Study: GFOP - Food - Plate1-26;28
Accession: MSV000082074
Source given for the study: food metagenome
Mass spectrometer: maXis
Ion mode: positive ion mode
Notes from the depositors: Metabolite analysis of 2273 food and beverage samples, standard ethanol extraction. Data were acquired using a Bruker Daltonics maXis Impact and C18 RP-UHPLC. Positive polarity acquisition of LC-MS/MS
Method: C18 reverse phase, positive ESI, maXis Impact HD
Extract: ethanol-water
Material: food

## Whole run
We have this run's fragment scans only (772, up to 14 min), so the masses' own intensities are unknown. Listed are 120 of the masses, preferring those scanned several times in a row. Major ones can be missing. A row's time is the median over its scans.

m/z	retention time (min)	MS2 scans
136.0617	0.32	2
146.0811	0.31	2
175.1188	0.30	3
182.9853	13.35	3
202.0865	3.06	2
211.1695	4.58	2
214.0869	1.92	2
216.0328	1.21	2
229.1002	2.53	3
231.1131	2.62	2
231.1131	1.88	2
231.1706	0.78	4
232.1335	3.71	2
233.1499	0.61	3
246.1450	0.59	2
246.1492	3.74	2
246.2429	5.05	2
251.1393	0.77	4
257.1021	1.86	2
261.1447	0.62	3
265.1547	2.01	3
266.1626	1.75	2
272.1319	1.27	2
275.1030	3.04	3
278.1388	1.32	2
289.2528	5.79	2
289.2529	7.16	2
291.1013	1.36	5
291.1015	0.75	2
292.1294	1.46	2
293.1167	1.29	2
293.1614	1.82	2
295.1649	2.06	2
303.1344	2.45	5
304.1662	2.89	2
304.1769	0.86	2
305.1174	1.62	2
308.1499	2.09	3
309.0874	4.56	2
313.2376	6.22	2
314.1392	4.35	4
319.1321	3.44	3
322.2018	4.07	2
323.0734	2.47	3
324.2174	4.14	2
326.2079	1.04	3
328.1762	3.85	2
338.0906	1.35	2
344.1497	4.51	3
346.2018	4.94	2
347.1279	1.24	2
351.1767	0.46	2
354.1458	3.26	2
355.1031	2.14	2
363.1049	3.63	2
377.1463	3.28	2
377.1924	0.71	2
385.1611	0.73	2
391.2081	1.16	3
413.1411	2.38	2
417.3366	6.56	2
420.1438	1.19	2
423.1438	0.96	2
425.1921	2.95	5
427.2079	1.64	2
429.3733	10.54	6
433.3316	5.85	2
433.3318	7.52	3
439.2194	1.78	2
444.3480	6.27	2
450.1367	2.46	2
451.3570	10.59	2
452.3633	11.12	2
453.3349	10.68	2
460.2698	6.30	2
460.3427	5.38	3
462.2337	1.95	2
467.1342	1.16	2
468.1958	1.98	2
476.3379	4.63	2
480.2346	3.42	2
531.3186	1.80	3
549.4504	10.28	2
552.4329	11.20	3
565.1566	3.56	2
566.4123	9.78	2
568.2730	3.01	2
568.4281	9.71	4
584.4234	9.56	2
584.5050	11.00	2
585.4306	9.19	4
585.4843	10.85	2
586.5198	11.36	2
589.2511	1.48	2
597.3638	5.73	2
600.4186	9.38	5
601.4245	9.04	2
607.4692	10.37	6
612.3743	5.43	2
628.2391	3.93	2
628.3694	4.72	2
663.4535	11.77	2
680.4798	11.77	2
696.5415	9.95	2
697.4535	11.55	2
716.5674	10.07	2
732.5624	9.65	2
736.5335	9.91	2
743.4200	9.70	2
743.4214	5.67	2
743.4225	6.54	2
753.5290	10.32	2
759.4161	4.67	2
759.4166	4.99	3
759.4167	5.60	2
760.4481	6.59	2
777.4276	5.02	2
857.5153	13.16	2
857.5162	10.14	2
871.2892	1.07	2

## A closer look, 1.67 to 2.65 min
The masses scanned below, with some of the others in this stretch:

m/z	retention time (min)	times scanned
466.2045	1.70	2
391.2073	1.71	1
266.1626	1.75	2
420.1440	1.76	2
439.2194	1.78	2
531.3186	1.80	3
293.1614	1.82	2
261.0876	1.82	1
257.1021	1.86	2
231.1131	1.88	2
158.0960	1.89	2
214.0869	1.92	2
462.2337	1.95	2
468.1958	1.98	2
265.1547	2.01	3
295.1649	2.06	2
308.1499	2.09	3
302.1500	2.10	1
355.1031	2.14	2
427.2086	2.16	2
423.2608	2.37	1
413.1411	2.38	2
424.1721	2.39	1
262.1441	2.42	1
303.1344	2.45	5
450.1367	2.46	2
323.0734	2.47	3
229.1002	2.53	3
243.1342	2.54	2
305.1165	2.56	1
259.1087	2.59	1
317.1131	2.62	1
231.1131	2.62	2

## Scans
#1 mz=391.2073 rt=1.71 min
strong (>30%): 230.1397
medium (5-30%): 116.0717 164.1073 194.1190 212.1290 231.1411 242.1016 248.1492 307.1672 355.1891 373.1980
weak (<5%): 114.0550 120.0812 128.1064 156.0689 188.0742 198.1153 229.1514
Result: Likely formula C17H30N2O8 ([M+H]+, ion C17H31N2O8+). Likely class: Carboxylic acids and derivatives.
Structure candidates for C17H30N2O8 [M+H]+, most likely first: CC(C)CC(NCC(=O)C(O)C(O)C(O)CO)C(=O)N1CCCC1C(=O)O (in silico) (0.17); CCC(C)C(NCC(=O)C(O)C(O)C(O)CO)C(=O)N1CCCC1C(=O)O (in silico) (0.03); other (0.80)
Annotated peaks: 128.1064 C7H14NO+; 164.1073 C10H14NO+; 212.1290 C11H18NO3+ (C6H13NO5 lost); 230.1397 C11H20NO4+ (C6H11NO4 lost); 242.1016 C11H16NO5+ (C6H15NO3 lost); 248.1492 C11H22NO5+ (C6H9NO3 lost); 373.1980 C17H29N2O7+ (H2O lost)

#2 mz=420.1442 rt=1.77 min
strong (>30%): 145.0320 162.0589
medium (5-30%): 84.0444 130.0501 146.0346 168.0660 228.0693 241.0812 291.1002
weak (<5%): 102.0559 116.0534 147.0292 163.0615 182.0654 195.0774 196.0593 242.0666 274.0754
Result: Likely formula C16H25N3O8S ([M+H]+, ion C16H26N3O8S+). Likely class: Carboxylic acids and derivatives.
Structure candidates for C16H25N3O8S [M+H]+, most likely first: C=CCSCC(NC(=O)CCC(NC(=O)CCC(N)C(=O)O)C(=O)O)C(=O)O (in silico) (0.22); other (0.78)
Annotated peaks: 84.0444 C4H6NO+; 130.0501 C5H8NO3+; 145.0320 C6H9O2S+; 162.0589 C6H12NO2S+; 168.0660 C8H10NO3+; 182.0654 C5H12NO6+; 195.0774 C9H11N2O3+; 228.0693 C10H14NO3S+ (C6H12N2O5 lost); 241.0812 C10H13N2O5+ (C6H13NO3S lost); 242.0666 C10H12NO6+ (C6H14N2O2S lost); 291.1002 C11H19N2O5S+ (C5H7NO3 lost)

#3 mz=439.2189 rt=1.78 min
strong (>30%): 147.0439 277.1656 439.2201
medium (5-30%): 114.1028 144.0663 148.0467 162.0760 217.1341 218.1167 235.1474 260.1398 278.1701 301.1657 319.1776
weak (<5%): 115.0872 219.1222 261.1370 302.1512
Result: Likely formula C20H30N4O7 ([M+H]+, ion C20H31N4O7+). Likely class: Cinnamic acids and derivatives.
Structure candidates for C20H30N4O7 [M+H]+, most likely first: N=C(NCCCCNC(=O)C=Cc1ccc(O)cc1)NC1OC(CO)C(O)C(O)C1O (in silico) (0.15); other (0.85)
Annotated peaks: 114.1028 C5H12N3+; 144.0663 C6H10NO3+; 147.0439 C9H7O2+; 162.0760 C6H12NO4+; 217.1341 C13H17N2O+; 218.1167 C13H16NO2+; 235.1474 C18H19+; 260.1398 C14H18N3O2+ (C6H13NO5 lost); 277.1656 C14H21N4O2+ (C6H10O5 lost); 301.1657 C16H21N4O2+ (C4H10O5 lost); 439.2201 C20H31N4O7+ precursor

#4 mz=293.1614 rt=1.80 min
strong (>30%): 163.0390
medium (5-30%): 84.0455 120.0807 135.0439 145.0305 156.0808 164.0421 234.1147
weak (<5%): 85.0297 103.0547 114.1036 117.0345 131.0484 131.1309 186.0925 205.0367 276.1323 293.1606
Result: [M+H]+ of C14H20N4O3; a weak lead is Caffeoylagmatine, NC(N)=NCCCCNC(=O)C=Cc1ccc(O)c(O)c1 or something close to it. Likely class: Cinnamic acids and derivatives.
Structure candidates for C14H20N4O3 [M+H]+, most likely first: Caffeoylagmatine, NC(N)=NCCCCNC(=O)C=Cc1ccc(O)c(O)c1 (0.42); NCCCCN=C(N)NC(=O)C=Cc1ccc(O)c(O)c1 (0.04); other (0.54)
Annotated peaks: 120.0807 C8H10N+ (C6H11N3O3 lost); 135.0439 C8H7O2+ (C6H14N4O lost); 156.0808 C11H10N+ (C3H11N3O3 lost); 163.0390 C9H7O3+ (C5H14N4 lost); 293.1606 C14H21N4O3+ precursor

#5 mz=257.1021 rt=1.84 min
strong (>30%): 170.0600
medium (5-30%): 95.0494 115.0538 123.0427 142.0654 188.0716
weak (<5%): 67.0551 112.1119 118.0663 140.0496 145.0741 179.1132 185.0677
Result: Small ions: 142.0654 C10H8N+, 95.0494 C6H7O+.

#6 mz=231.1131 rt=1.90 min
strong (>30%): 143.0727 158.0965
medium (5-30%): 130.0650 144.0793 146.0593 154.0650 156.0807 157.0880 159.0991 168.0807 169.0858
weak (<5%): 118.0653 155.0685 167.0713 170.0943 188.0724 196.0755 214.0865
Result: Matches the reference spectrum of Tetrahydroharman-3-carboxylic acid. Formula C13H14N2O2, ion [M+H]+, structure CC1NC(C(=O)O)Cc2c1[nH]c1ccccc21. A positional isomer or stereoisomer could give the same spectrum. Compound class: Alkaloids and derivatives > Harmala alkaloids.
Annotated peaks: 118.0653 C8H8N+ (C5H7NO2 lost); 130.0650 C9H8N+ indolylmethyl (quinolinium); 143.0727 C10H9N+•; 146.0593 C9H8NO+ (C4H7NO lost); 154.0650 C11H8N+ (C2H7NO2 lost); 156.0807 C11H10N+ (C2H5NO2 lost); 157.0880 C11H11N+•; 158.0965 C11H12N+ (C2H3NO2 lost); 168.0807 C12H10N+ (CH5NO2 lost); 196.0755 C13H10NO+ (H2O + NH3 lost); 214.0865 C13H12NO2+ (NH3 lost)

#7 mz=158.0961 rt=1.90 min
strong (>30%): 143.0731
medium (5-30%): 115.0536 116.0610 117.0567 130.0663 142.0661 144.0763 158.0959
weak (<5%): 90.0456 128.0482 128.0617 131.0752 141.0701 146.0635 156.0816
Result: The ion is C11H12N+. Possibly formed in the source.
Annotated peaks: 115.0536 C9H7+ (C2H5N lost); 142.0661 C10H8N+ (CH4 lost); 143.0731 C10H9N+•; 158.0959 C11H12N+ precursor

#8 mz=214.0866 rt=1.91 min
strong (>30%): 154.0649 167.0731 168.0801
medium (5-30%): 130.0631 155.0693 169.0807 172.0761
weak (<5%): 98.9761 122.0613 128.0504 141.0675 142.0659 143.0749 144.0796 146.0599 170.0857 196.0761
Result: Elutes with scan 6, and the two masses fit one molecule, C13H14N2O2, as [M+H]+ there and [M+H-NH3]+ here. That would make the ion C13H12NO2+.
Structure candidates for C13H11NO2 [M+H]+, most likely first: 5-(1H-indol-3-yl)penta-2,4-dienoic acid, O=C(O)C=CC=Cc1c[nH]c2ccccc12 (0.05); 2-(3H-pyrrolo[1,2-a]indol-3-yl)acetic acid, O=C(O)CC1C=Cn2c1cc1ccccc12 (0.05); other (0.90)
Annotated peaks: 128.0504 C9H6N+ (C4H6O2 lost); 154.0649 C11H8N+ (C2H4O2 lost); 167.0731 C12H9N+•; 168.0801 C12H10N+ (CH2O2 lost); 172.0761 C11H10NO+ (C2H2O lost)

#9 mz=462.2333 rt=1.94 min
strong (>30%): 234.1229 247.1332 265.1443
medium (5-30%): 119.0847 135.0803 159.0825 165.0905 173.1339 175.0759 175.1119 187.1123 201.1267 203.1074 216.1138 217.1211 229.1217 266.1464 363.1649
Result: [M+NH4]+ of C21H32O10; a weak lead is dihydrophaseic acid 4-O-glucoside, CC(C=CC1(O)C2(C)COC1(C)CC(OC1OC(CO)C(O)C(O)C1O)C2)=CC(=O)O or something close to it.
Structure candidates for C21H32O10 [M+NH4]+, most likely first: dihydrophaseic acid 4-O-glucoside, CC(C=CC1(O)C2(C)COC1(C)CC(OC1OC(CO)C(O)C(O)C1O)C2)=CC(=O)O (0.32); CC1C2(OC3OC(CO)C(O)C(O)C3O)CC34CC(=O)OC3(CC(O)C4C)C1(C)CO2 (0.13); other (0.55)
Annotated peaks: 119.0847 C9H11+; 135.0803 C9H11O+; 165.0905 C10H13O2+; 175.0759 C11H11O2+; 175.1119 C12H15O+; 187.1123 C13H15O+; 201.1267 C14H17O+; 203.1074 C13H15O2+; 216.1138 C14H16O2+•; 229.1217 C15H17O2+; 247.1332 C15H19O3+; 265.1443 C15H21O4+ (C6H15NO6 lost); 363.1649 C16H27O9+ (C5H9NO lost)

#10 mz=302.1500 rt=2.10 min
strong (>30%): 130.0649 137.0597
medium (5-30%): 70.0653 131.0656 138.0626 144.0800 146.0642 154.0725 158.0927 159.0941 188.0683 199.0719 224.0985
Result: Likely formula C16H19N3O3 ([M+H]+, ion C16H20N3O3+). Likely class: Harmala alkaloids. A better scan would help confirm this.
Structure candidates for C16H19N3O3 [M+H]+, most likely first: CC(NC(=O)C1Cc2c([nH]c3ccccc23)C(C)N1)C(=O)O (in silico) (0.17); other (0.83)
Annotated peaks: 70.0653 C4H8N+; 130.0649 C9H8N+ (C7H12N2O3 lost); 137.0597 C8H9O2+ (C8H11N3O lost); 144.0800 C10H10N+ (C6H10N2O3 lost); 158.0927 C6H12N3O2+ (C10H8O lost)

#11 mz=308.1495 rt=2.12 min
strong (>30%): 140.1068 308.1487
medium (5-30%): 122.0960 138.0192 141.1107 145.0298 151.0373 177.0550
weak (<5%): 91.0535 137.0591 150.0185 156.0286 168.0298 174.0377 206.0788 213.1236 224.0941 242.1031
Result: Likely formula C16H21NO5 ([M+H]+, ion C16H22NO5+). Likely class: Benzene and substituted derivatives.
Annotated peaks: 122.0960 C8H12N+ (C8H10O5 lost); 138.0192 C6H4NO3+ (C10H18O2 lost); 140.1068 C8H14NO+ (C8H8O4 lost); 156.0286 C6H6NO4+ (C10H16O lost); 177.0550 C10H9O3+ (C6H13NO2 lost); 308.1487 C16H22NO5+ precursor

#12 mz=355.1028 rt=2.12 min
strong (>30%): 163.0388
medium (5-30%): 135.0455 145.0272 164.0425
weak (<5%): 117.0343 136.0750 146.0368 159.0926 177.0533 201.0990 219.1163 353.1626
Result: Tentative composition C16H19O9+. Another ion of the same compound would help confirm this.
Annotated peaks: 163.0388 C9H7O3+ (C7H12O6 lost)

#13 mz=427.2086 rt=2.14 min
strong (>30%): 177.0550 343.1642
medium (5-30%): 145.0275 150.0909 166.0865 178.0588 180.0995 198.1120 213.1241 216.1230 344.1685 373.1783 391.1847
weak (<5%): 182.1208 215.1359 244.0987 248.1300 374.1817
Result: Likely formula C20H30N2O8 ([M+H]+, ion C20H31N2O8+).
Structure candidates for C20H30N2O8 [M+H]+, most likely first: COc1cc(C=CC(=O)NCCCCNCC(=O)C(O)C(O)C(O)CO)ccc1O (in silico) (0.22); other (0.78)
Annotated peaks: 145.0275 C9H5O2+; 150.0909 C9H12NO+; 166.0865 C9H12NO2+; 177.0550 C10H9O3+; 198.1120 C10H16NO3+; 213.1241 C10H17N2O3+; 216.1230 C10H18NO4+; 343.1642 C19H23N2O4+; 374.1817 C17H28NO8+ (C3H3N lost)

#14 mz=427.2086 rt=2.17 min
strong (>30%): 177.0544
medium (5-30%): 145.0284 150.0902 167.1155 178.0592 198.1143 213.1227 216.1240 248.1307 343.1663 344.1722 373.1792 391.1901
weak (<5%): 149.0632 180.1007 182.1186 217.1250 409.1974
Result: Likely formula C20H30N2O8 ([M+H]+, ion C20H31N2O8+).
Structure candidates for C20H30N2O8 [M+H]+, most likely first: COc1cc(C=CC(=O)NCCCCNCC(=O)C(O)C(O)C(O)CO)ccc1O (in silico) (0.22); other (0.78)
Annotated peaks: 145.0284 C9H5O2+; 177.0544 C10H9O3+; 182.1186 C10H16NO2+; 213.1227 C10H17N2O3+; 216.1240 C10H18NO4+; 343.1663 C19H23N2O4+

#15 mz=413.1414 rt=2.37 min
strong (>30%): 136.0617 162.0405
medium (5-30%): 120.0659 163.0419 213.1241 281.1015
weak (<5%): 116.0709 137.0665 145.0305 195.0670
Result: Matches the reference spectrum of N6-Threonylcarbamoyladenosine. Formula C15H20N6O8, ion [M+H]+, structure OC(=O)C(NC(=O)Nc1ncnc2c1ncn2C1OC(CO)C(O)C1O)C(C)O. (Nucleosides, nucleotides, and analogues / Purine nucleosides).
Annotated peaks: 120.0659 C4H10NO3+ (piece *NC(C(=O)O)C(C)O); 136.0617 C5H6N5+ protonated adenine

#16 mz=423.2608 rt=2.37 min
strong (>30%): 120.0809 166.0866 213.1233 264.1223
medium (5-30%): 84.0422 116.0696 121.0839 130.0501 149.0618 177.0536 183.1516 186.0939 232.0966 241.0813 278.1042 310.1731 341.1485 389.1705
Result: Likely formula C21H34N4O5 ([M+H]+, ion C21H35N4O5+). Likely class: Polypeptides. A better scan would help confirm this.
Structure candidates for C21H34N4O5 [M+H]+, most likely first: CCC(C)C(NC(=O)C1CCCN1)C(=O)N1CCCC1C(=O)N1CCCC1C(=O)O (in silico) (0.07); CC(C)CC(NC(=O)C1CCCN1)C(=O)N1CCCC1C(=O)N1CCCC1C(=O)O (in silico) (0.04); other (0.89)
Annotated peaks: 120.0809 C8H10N+; 130.0501 C5H8NO3+; 166.0866 C9H12NO2+; 177.0536 C8H7N3O2+•; 213.1233 C10H17N2O3+; 232.0966 C13H14NO3+ (C8H21N3O2 lost); 241.0813 C10H13N2O5+ (C11H22N2 lost); 264.1223 C14H18NO4+ (C7H17N3O lost)

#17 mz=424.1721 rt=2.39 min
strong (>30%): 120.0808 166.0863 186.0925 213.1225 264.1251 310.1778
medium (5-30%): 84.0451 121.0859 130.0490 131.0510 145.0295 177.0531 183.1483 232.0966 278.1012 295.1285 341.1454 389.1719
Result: Likely formula C19H25N3O8 ([M+H]+, ion C19H26N3O8+). Likely class: Carboxylic acids and derivatives.
Structure candidates for C19H25N3O8 [M+H]+, most likely first: NC(CCC(=O)NC(CCC(=O)NC(Cc1ccccc1)C(=O)O)C(=O)O)C(=O)O (in silico) (0.17); NC(CCC(=O)NC(CCC(=O)O)C(=O)NC(Cc1ccccc1)C(=O)O)C(=O)O (in silico) (0.03); other (0.80)
Annotated peaks: 84.0451 C4H6NO+; 120.0808 C8H10N+; 130.0490 C5H8NO3+; 166.0863 C9H12NO2+; 177.0531 C8H7N3O2+•; 183.1483 C10H19N2O+; 213.1225 C10H17N2O3+; 232.0966 C13H14NO3+ (C6H12N2O5 lost); 264.1251 C17H16N2O+•; 295.1285 C14H19N2O5+ (C5H7NO3 lost); 310.1778 C17H26O5+•

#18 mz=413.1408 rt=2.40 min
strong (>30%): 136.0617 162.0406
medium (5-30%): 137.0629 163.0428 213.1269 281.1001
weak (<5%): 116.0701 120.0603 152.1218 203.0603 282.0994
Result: Neutral formula C15H20N6O8 ([M+H]+); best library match N6-Threonylcarbamoyladenosine, SMILES O=C(O)C(NC(=O)Nc1ncnc2c1ncn2C1OC(CO)C(O)C1O)C(C)O. No standard was run, so an isomer is possible. Compound class: Nucleosides, nucleotides, and analogues > Purine nucleosides.
Annotated peaks: 136.0617 C5H6N5+ protonated adenine; 281.1001 C10H13N6O4+ (piece *n1cnc2c(NC(=O)NC(C(=O)O)C(C)O)ncnc21); 282.0994 C14H12N5O2+

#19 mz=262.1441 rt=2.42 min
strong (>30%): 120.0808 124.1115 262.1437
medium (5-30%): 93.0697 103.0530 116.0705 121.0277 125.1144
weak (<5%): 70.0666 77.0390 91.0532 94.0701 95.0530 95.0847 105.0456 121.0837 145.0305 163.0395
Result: [M+H]+ of C15H19NO3; a weak lead is Cochlearine, CN1C2CCC1CC(OC(=O)c1cccc(O)c1)C2 or something close to it.
Structure candidates for C15H19NO3 [M+H]+, most likely first: Cochlearine, CN1C2CCC1CC(OC(=O)c1cccc(O)c1)C2 (0.38); O-(4-Hydroxybenzoyl)tropine, CN1C2CCC1CC(OC(=O)c1ccc(O)cc1)C2 (0.30); other (0.32)
Annotated peaks: 93.0697 C7H9+ (C8H11NO3 lost); 116.0705 C5H10NO2+ (C10H10O lost); 120.0808 C8H10N+ (C7H10O3 lost); 121.0277 C7H5O2+ (C8H15NO lost); 124.1115 C8H14N+ (C7H6O3 lost); 262.1437 C15H20NO3+ precursor

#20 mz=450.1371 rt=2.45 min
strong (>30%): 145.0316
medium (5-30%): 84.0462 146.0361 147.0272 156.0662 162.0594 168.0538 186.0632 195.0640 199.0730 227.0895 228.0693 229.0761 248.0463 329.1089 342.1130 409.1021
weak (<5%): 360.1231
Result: Likely formula C17H27N3O7S2 ([M+H]+, ion C17H28N3O7S2+). Likely class: Carboxylic acids and derivatives.
Structure candidates for C17H27N3O7S2 [M+H]+, most likely first: C=CCSCC(NC(=O)CCC(N)C(=O)NC(C[S+]([O-])CC=C)C(=O)O)C(=O)O (in silico) (0.17); CC=CSCC(NC(=O)C(CS(=O)C=CC)NC(=O)CCC(N)C(=O)O)C(=O)O (0.07); other (0.76)
Annotated peaks: 145.0316 C6H9O2S+; 156.0662 C7H10NO3+; 186.0632 C7H10N2O4+•; 227.0895 C15H15S+; 228.0693 C10H14NO3S+; 229.0761 C16H9N2+; 248.0463 C8H12N2O5S+•; 329.1089 C12H25O6S2+ (C5H3N3O lost); 360.1231 C14H22N3O6S+ (C3H6OS lost)

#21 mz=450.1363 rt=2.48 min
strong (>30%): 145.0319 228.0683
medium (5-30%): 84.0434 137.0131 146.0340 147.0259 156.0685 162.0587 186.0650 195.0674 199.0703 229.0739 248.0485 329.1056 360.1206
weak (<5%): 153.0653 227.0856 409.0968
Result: Likely formula C17H27N3O7S2 ([M+H]+, ion C17H28N3O7S2+). Likely class: Carboxylic acids and derivatives.
Structure candidates for C17H27N3O7S2 [M+H]+, most likely first: C=CCSCC(NC(=O)CCC(N)C(=O)NC(C[S+]([O-])CC=C)C(=O)O)C(=O)O (in silico) (0.17); CC=CSCC(NC(=O)C(CS(=O)C=CC)NC(=O)CCC(N)C(=O)O)C(=O)O (0.07); other (0.76)
Annotated peaks: 145.0319 C6H9O2S+; 147.0259 C9H7S+; 153.0653 C7H9N2O2+; 162.0587 C6H12NO2S+; 227.0856 C10H15N2O2S+; 329.1056 C15H21O6S+ (C2H7N3OS lost)

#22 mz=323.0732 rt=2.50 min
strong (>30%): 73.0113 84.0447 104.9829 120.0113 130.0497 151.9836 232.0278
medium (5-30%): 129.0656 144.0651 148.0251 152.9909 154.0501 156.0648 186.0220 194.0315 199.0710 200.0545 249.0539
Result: Tentatively gamma-glutamyl-S-allylmercaptocysteine, C=CCSSCC(NC(=O)CCC(N)C(=O)O)C(=O)O (C11H18N2O5S2, [M+H]+). Likely class: Carboxylic acids and derivatives.
Structure candidates for C11H18N2O5S2 [M+H]+, most likely first: gamma-glutamyl-S-allylmercaptocysteine, C=CCSSCC(NC(=O)CCC(N)C(=O)O)C(=O)O (0.68); other (0.32)
Annotated peaks: 73.0113 C3H5S+; 84.0447 C4H6NO+; 104.9829 C3H5S2+; 120.0113 C3H6NO2S+; 129.0656 C5H9N2O2+ (C6H10O3S2 lost); 130.0497 C5H8NO3+ (C6H11NO2S2 lost); 144.0651 C6H10NO3+ (C5H9NO2S2 lost); 151.9836 C3H6NO2S2+ (C8H13NO3 lost); 154.0501 C7H8NO3+ (C4H11NO2S2 lost); 156.0648 C7H10NO3+ (C4H9NO2S2 lost); 186.0220 C7H8NO3S+ (C4H11NO2S lost); 199.0710 C8H11N2O4+ (C3H8OS2 lost); 200.0545 C8H10NO5+ (C3H9NS2 lost); 232.0278 C8H10NO5S+ (C3H9NS lost); 249.0539 C8H13N2O5S+ (C3H6S lost)

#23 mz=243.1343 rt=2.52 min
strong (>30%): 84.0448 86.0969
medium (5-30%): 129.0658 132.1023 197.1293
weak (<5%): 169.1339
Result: The ion is C11H19N2O4+. Likely class: Carboxylic acids and derivatives.
Annotated peaks: 84.0448 C4H6NO+ (C7H13NO3 lost); 86.0969 C5H12N+ (C6H7NO4 lost); 129.0658 C5H9N2O2+ (C6H10O2 lost); 132.1023 C6H14NO2+ (C5H5NO2 lost); 169.1339 C9H17N2O+ (C2H2O3 lost); 197.1293 C10H17N2O2+ (CH2O2 lost)

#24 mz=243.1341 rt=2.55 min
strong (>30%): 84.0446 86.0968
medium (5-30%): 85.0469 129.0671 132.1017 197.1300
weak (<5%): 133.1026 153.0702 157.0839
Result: The ion is C11H19N2O4+. Likely class: Carboxylic acids and derivatives.
Annotated peaks: 84.0446 C4H6NO+ (C7H13NO3 lost); 86.0968 C5H12N+ (C6H7NO4 lost); 132.1017 C6H14NO2+ (C5H5NO2 lost)

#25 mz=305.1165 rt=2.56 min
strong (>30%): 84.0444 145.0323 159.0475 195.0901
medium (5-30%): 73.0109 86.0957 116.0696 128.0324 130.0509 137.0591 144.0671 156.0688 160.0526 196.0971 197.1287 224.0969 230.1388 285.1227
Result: Likely formula C12H20N2O5S ([M+H]+, ion C12H21N2O5S+). Likely class: Carboxylic acids and derivatives.
Structure candidates for C12H20N2O5S [M+H]+, most likely first: C=CCSCC(NC(=O)CCC(N)C(=O)O)C(=O)OC (in silico) (0.19); other (0.81)
Annotated peaks: 73.0109 C3H5S+; 84.0444 C4H6NO+; 86.0957 C5H12N+; 137.0591 C8H9O2+ (C4H12N2O3S lost); 145.0323 C6H9O2S+ (C6H12N2O3 lost); 159.0475 C7H11O2S+ (C5H10N2O3 lost); 196.0971 C10H14NO3+ (C2H7NO2S lost); 197.1287 C10H17N2O2+ (C2H4O3S lost); 230.1388 C11H20NO4+ (CHNOS lost)

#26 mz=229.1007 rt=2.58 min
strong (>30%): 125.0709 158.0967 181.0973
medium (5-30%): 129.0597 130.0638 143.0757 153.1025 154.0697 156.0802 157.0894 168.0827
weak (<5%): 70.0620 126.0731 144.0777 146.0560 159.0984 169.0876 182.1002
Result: [M+H]+ of C10H16N2O2S; a weak lead is cyclo(methionylpropyl), CSCCC1NC(=O)C2CCCN2C1=O or something close to it. A better scan would help confirm this.
Annotated peaks: 125.0709 C6H9N2O+ (C4H8OS lost); 153.1025 C8H13N2O+ (C2H4OS lost); 181.0973 C9H13N2O2+ (CH4S lost)

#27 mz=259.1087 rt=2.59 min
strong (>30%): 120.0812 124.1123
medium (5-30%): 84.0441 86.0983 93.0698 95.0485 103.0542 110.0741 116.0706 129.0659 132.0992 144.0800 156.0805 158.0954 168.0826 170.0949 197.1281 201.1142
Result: Tentative composition C14H15N2O3+.
Annotated peaks: 84.0441 C4H6NO+ (C10H9NO2 lost); 93.0698 C7H9+ (C7H6N2O3 lost); 95.0485 C6H7O+ (C8H8N2O2 lost); 103.0542 C8H7+ (C6H8N2O3 lost); 116.0706 C5H10NO2+ (C9H5NO lost); 120.0812 C8H10N+ (C6H5NO3 lost); 129.0659 C5H9N2O2+ (C9H6O lost); 144.0800 C10H10N+ (C4H5NO3 lost); 156.0805 C11H10N+ (C3H5NO3 lost)

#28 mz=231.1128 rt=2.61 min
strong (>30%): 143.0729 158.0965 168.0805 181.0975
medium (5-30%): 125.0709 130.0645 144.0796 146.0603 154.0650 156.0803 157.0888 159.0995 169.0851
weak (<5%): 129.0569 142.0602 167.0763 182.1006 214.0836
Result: Formula C13H14N2O2, ion [M+H]+. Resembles Tetrahydroharman-3-carboxylic acid (CC1NC(C(=O)O)Cc2c1[nH]c1ccccc21) but not peak for peak; possibly an isomer. (Harmala alkaloids).
Annotated peaks: 130.0645 C9H8N+ (C4H7NO2 lost); 143.0729 C10H9N+•; 146.0603 C9H8NO+ (C4H7NO lost); 154.0650 C11H8N+ (C2H7NO2 lost); 156.0803 C11H10N+ (C2H5NO2 lost); 157.0888 C11H11N+•; 158.0965 C11H12N+ (C2H3NO2 lost); 168.0805 C12H10N+ (CH5NO2 lost)

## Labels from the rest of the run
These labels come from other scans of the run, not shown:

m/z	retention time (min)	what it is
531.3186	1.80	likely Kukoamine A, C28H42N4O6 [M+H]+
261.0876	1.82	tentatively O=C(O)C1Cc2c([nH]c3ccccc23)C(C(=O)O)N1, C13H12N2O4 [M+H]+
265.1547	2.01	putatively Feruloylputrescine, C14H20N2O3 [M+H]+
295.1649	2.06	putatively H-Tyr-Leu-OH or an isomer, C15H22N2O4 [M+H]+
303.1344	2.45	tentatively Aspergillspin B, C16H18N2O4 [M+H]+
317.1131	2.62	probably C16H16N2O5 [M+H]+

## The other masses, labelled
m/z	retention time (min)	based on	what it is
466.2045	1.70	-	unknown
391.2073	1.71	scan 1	probably C17H30N2O8 [M+H]+
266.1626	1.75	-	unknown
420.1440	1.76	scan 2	probably C16H25N3O8S [M+H]+
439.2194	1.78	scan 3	probably C20H30N4O7 [M+H]+
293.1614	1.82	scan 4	tentatively Caffeoylagmatine or an isomer, C14H20N4O3 [M+H]+
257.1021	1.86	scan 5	unknown
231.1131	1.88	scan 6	putatively Tetrahydroharman-3-carboxylic acid, C13H14N2O2 [M+H]+
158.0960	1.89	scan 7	C11H12N+
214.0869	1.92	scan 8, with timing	probably [M+H-NH3]+ of the molecule that gives 231.1131 (putatively Tetrahydroharman-3-carboxylic acid)
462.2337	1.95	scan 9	tentatively dihydrophaseic acid 4-O-glucoside or an isomer, C21H32O10 [M+NH4]+
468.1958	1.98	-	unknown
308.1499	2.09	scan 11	probably C16H21NO5 [M+H]+
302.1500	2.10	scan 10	probably C16H19N3O3 [M+H]+
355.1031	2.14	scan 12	tentatively C16H19O9+
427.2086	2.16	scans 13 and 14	probably C20H30N2O8 [M+H]+
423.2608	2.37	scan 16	probably C21H34N4O5 [M+H]+
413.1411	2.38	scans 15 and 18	putatively N6-Threonylcarbamoyladenosine, C15H20N6O8 [M+H]+
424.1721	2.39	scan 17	probably C19H25N3O8 [M+H]+
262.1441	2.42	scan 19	tentatively Cochlearine or an isomer, C15H19NO3 [M+H]+
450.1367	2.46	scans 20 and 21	probably C17H27N3O7S2 [M+H]+
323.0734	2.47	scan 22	tentatively gamma-glutamyl-S-allylmercaptocysteine, C11H18N2O5S2 [M+H]+
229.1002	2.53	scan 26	tentatively cyclo(methionylpropyl) or an isomer, C10H16N2O2S [M+H]+
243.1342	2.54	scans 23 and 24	C11H19N2O4+
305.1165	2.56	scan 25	probably C12H20N2O5S [M+H]+
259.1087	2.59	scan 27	tentatively C14H15N2O3+
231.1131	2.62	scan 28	tentatively Tetrahydroharman-3-carboxylic acid or an isomer, C13H14N2O2 [M+H]+

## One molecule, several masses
- At 1.88 min, 2 masses probably come from one molecule, putatively Tetrahydroharman-3-carboxylic acid (C13H14N2O2): 231.1131 [M+H]+ and 214.0869 [M+H-NH3]+.